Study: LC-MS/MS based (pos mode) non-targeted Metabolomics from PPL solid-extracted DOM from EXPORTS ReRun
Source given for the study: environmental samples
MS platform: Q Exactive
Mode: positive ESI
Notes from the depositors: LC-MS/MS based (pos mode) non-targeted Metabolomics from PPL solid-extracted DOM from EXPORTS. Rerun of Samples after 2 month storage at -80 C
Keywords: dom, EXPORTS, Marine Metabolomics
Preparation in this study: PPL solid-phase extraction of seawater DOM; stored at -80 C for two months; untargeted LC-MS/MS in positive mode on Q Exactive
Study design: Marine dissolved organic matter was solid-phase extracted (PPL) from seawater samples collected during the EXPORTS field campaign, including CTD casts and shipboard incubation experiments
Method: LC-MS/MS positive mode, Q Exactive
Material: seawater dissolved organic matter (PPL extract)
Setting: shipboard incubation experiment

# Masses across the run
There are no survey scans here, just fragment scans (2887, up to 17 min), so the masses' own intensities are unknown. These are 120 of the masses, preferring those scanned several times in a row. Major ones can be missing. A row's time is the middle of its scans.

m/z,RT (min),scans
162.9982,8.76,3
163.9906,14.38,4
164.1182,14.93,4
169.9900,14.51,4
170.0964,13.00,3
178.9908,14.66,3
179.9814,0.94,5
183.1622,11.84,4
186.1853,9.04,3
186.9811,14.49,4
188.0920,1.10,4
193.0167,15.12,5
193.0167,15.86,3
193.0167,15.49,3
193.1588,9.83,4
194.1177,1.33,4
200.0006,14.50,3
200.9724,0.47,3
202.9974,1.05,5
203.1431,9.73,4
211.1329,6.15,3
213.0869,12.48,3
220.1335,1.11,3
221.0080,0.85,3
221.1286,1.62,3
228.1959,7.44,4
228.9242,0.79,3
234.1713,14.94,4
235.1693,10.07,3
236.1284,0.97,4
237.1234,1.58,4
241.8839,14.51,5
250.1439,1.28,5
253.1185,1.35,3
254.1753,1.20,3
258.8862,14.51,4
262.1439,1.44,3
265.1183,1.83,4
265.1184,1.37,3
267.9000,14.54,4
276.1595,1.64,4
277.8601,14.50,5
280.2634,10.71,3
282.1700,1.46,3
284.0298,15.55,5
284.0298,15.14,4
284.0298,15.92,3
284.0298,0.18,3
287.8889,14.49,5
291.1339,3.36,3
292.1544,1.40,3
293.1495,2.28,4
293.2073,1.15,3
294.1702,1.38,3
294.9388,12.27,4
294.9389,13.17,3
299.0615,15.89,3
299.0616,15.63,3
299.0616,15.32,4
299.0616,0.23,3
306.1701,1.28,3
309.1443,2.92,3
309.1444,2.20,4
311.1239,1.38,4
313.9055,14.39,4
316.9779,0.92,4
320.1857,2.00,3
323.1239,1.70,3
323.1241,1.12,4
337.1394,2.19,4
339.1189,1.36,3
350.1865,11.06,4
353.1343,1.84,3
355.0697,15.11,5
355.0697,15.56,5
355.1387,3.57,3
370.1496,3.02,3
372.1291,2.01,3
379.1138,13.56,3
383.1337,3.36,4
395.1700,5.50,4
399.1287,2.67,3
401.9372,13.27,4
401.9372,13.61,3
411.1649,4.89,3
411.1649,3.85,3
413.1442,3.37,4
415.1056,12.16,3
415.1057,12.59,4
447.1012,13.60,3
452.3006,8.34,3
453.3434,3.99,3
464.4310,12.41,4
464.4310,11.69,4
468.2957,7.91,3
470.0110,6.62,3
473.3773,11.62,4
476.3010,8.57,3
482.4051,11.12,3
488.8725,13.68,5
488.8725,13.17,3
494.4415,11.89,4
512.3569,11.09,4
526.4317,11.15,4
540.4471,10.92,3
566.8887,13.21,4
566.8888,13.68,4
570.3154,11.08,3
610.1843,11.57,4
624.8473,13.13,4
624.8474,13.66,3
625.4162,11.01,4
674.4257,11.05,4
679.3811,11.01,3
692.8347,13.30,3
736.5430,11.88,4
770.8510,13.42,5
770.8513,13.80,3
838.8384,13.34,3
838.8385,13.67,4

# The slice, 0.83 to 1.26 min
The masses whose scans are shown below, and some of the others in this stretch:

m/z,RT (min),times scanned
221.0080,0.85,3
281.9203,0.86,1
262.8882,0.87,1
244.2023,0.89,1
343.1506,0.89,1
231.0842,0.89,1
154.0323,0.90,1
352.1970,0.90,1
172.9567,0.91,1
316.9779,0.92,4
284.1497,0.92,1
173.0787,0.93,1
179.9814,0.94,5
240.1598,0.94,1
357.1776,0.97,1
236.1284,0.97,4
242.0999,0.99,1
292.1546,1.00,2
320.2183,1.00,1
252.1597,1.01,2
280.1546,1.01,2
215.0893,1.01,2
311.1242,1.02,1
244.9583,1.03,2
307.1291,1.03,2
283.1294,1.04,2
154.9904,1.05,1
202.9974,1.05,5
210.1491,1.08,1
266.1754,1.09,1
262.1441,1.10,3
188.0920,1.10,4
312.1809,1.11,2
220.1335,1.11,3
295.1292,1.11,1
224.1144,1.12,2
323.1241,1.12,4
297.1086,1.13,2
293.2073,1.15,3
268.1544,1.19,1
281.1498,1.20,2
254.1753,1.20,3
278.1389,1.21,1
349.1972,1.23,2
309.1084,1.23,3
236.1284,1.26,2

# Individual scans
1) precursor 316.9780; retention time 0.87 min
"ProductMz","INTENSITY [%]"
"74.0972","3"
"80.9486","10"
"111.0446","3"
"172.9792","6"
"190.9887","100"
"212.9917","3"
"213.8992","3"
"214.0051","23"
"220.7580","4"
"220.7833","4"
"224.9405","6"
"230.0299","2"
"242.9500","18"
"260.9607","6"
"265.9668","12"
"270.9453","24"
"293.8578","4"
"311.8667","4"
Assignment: Likely inorganic or metal-containing ion. (p = 0.80)

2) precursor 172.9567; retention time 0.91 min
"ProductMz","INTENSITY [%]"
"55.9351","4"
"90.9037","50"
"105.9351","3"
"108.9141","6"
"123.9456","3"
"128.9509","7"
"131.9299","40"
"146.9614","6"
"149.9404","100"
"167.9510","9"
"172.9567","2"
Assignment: Likely inorganic or metal-containing ion. (p = 0.80)

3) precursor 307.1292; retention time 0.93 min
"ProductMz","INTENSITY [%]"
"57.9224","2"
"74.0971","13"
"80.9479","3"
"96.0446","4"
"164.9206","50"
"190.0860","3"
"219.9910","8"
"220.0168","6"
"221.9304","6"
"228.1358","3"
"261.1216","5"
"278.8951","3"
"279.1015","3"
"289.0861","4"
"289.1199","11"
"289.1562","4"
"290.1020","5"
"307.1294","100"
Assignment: Best ion formula, uncertain: C15H19N2O5+. A better scan would help confirm this.

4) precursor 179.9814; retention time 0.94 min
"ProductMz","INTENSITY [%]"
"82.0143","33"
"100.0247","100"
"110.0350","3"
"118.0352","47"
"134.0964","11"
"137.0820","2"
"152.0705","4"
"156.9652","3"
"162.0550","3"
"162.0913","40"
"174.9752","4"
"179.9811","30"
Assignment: Precursor loses SO3 to 100.0247. No formula scored well. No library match.

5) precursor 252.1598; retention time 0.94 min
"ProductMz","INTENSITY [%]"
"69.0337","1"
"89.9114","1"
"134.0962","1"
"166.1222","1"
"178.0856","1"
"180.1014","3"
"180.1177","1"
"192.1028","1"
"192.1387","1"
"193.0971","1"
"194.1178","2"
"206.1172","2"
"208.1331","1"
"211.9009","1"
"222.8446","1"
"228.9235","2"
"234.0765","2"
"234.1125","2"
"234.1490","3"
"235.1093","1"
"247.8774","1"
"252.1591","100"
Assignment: Best ion formula, uncertain: C14H22NO3+. (p = 0.77).
Assigned peaks:
  69.0337: C4H5O+ loss of C10H17NO2
  134.0962: C9H12N+ loss of C5H10O3
  166.1222: C10H16NO+ loss of C4H6O2
  180.1014: C10H14NO2+ loss of C4H8O
  192.1028: C11H14NO2+ loss of C3H8O
  192.1387: C12H18NO+ loss of C2H4O2
  194.1178: C11H16NO2+ loss of C3H6O
  206.1172: C12H16NO2+ loss of C2H6O
  208.1331: C12H18NO2+ loss of C2H4O
  234.1490: C14H20NO2+ loss of H2O
  252.1591: precursor

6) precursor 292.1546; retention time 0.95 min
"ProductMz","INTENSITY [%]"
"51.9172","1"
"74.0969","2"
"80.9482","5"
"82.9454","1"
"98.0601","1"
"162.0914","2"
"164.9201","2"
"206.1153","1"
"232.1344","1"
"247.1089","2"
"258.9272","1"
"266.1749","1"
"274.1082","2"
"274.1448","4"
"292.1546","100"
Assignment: The ion is C16H22NO4+. A better scan would help confirm this.

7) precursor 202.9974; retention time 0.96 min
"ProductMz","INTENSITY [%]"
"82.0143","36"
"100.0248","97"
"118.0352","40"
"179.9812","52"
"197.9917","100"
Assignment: Likely magnesium adduct ion: MgC4H7N2O4S+. (p = 0.50)

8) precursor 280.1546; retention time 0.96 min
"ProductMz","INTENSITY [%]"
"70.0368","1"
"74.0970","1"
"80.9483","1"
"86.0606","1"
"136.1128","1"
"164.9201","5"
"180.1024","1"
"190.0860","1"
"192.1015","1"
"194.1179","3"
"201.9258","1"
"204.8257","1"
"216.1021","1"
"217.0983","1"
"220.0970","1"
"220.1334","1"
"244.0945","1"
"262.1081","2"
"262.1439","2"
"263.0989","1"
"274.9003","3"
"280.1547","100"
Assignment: The ion is C15H22NO4+. A better scan would help confirm this.

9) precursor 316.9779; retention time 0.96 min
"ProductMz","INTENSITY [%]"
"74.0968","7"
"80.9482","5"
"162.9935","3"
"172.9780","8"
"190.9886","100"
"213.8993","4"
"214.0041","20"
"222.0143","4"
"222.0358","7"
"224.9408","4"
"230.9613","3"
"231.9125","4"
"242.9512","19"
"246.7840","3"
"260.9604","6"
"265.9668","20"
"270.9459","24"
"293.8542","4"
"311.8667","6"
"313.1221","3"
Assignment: Likely inorganic or metal-containing ion. (p = 0.80)

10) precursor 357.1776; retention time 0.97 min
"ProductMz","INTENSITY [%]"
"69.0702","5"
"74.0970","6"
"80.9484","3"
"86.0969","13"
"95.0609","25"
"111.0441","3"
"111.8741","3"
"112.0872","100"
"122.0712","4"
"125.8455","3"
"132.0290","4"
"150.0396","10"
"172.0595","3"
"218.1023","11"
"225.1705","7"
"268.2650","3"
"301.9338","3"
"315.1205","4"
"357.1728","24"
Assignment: C15H25N4O6+; most likely C15H24N4O6 as [M+H]+. No structure assigned. (p = 0.98).
Structure candidates for C15H24N4O6 [M+H]+, most likely first:
  CCC(C)C(NC(=O)C(O)C(O)C(=O)O)C(=O)NCCc1cnc[nH]1 (in silico), p=0.15
  something else, p=0.85
Assigned peaks:
  69.0702: C5H9+
  74.0970: C4H12N+
  86.0969: C5H12N+
  95.0609: C5H7N2+
  112.0872: C5H10N3+
  122.0712: C6H8N3+
  150.0396: C4H8NO5+
  218.1023: C9H16NO5+ loss of C6H9N3O

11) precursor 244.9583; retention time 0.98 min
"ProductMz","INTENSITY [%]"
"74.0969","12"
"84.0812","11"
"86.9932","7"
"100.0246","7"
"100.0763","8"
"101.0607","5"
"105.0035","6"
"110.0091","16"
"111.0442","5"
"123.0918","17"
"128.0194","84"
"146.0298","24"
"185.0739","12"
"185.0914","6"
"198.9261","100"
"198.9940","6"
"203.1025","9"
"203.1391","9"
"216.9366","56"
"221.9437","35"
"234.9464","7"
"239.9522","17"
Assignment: No formula scored well. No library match.

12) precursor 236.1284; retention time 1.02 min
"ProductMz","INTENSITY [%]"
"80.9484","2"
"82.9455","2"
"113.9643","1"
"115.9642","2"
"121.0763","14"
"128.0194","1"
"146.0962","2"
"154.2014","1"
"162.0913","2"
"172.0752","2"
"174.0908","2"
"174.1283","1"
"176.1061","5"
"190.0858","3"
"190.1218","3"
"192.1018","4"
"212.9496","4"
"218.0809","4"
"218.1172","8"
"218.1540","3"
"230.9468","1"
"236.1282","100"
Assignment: The ion is C13H18NO3+. A better scan would help confirm this.

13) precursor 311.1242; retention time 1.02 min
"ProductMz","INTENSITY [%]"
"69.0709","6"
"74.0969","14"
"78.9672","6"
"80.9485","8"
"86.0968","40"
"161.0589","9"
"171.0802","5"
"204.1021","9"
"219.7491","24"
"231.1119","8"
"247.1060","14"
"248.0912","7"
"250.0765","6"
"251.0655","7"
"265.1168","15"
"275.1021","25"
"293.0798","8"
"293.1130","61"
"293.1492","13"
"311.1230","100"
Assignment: The ion is C14H19N2O6+. A better scan would help confirm this.

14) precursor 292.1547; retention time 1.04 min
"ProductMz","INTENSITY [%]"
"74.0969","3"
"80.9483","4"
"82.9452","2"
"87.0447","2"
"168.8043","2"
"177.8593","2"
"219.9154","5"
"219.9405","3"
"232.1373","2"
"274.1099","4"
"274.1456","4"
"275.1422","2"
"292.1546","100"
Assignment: The ion is C16H22NO4+. A better scan would help confirm this.

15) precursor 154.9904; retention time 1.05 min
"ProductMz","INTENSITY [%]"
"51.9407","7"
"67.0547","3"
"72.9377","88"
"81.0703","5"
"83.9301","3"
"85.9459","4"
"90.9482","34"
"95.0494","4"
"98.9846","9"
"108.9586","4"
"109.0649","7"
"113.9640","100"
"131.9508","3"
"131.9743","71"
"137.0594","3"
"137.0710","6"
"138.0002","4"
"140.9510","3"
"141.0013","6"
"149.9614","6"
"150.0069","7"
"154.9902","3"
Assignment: Likely inorganic or metal-containing ion. (p = 0.80)

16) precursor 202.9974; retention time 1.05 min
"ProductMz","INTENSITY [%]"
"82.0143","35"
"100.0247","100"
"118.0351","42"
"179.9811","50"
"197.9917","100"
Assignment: Likely magnesium adduct ion: MgC4H7N2O4S+. (p = 0.50)

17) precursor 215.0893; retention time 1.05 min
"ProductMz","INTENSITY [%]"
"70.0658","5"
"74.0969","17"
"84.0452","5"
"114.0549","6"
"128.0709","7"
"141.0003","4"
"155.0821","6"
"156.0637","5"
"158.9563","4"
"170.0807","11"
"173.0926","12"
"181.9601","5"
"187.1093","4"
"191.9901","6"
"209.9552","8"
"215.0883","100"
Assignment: Fragments with one fitting formula: 173.0926 C7H13N2O3+, 155.0821 C7H11N2O2+, 70.0658 C4H8N+. No formula scored well. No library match.

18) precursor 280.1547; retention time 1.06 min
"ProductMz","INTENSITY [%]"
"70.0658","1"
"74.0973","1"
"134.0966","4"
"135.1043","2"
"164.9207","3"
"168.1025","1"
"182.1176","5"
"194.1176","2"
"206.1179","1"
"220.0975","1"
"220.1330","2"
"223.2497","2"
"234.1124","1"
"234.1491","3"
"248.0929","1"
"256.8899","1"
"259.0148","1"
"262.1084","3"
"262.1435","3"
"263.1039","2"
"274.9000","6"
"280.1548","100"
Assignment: Best ion formula, uncertain: C15H22NO4+. (p = 0.84).
Assigned peaks:
  70.0658: C4H8N+
  74.0973: C4H12N+
  134.0966: C9H12N+ loss of C6H10O4
  135.1043: C9H13N+•
  168.1025: C9H14NO2+ loss of C6H8O2
  182.1176: C10H16NO2+ loss of C5H6O2
  194.1176: C11H16NO2+ loss of C4H6O2
  206.1179: C12H16NO2+ loss of C3H6O2
  220.0975: C12H14NO3+ loss of C3H8O
  220.1330: C13H18NO2+ loss of C2H4O2
  234.1124: C13H16NO3+ loss of C2H6O
  234.1491: C14H20NO2+ loss of CH2O2
  262.1435: C15H20NO3+ loss of H2O
  280.1548: precursor

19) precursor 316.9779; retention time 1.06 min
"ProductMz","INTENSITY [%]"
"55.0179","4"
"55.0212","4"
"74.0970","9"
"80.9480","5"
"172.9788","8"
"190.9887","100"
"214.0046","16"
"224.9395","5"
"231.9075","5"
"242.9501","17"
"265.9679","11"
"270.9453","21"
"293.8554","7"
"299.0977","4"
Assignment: Likely inorganic or metal-containing ion. (p = 0.80)

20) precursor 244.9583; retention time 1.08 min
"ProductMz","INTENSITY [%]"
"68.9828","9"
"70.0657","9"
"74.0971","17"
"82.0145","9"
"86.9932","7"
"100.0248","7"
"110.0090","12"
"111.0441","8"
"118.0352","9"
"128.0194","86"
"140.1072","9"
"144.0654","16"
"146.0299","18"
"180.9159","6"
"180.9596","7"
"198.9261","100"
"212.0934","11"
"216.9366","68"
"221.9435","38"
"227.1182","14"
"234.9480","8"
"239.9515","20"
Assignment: No formula scored well. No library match.

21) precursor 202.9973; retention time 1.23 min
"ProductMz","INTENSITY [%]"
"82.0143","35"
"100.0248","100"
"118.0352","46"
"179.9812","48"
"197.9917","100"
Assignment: Likely magnesium adduct ion: MgC4H7N2O4S+. (p = 0.50)

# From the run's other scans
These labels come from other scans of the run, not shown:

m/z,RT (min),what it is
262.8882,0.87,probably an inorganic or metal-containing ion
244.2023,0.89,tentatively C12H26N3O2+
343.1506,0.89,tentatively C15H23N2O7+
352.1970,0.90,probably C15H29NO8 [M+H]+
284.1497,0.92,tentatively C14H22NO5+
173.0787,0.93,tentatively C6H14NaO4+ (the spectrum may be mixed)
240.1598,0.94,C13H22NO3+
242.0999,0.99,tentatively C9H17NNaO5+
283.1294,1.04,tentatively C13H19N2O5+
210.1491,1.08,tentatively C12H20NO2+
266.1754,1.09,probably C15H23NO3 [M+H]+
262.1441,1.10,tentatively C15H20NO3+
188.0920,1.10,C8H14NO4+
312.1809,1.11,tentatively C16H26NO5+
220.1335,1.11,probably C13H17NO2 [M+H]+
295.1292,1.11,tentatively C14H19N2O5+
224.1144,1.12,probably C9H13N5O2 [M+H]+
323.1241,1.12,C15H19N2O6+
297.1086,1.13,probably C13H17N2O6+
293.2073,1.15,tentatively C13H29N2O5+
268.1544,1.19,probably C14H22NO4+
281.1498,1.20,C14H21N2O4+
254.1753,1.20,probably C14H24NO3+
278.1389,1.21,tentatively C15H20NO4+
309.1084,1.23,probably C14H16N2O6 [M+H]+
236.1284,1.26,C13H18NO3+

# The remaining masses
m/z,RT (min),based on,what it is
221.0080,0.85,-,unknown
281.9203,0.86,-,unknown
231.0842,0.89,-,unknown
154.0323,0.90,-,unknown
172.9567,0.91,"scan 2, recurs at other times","probably an inorganic or metal-containing ion (perhaps background, or a peak's tail)"
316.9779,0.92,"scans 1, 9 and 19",probably an inorganic or metal-containing ion
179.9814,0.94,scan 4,unknown
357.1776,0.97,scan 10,probably C15H24N4O6 [M+H]+
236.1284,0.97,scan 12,probably C13H18NO3+
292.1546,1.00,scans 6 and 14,probably C16H22NO4+
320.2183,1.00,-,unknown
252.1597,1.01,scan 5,tentatively C14H22NO3+
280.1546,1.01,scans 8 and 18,probably C15H22NO4+
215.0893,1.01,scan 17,unknown
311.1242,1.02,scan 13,probably C14H19N2O6+
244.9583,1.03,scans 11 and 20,unknown
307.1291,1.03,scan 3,tentatively C15H19N2O5+
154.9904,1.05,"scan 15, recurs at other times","probably an inorganic or metal-containing ion (perhaps background, or a peak's tail)"
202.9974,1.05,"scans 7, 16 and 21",probably a magnesium adduct ion
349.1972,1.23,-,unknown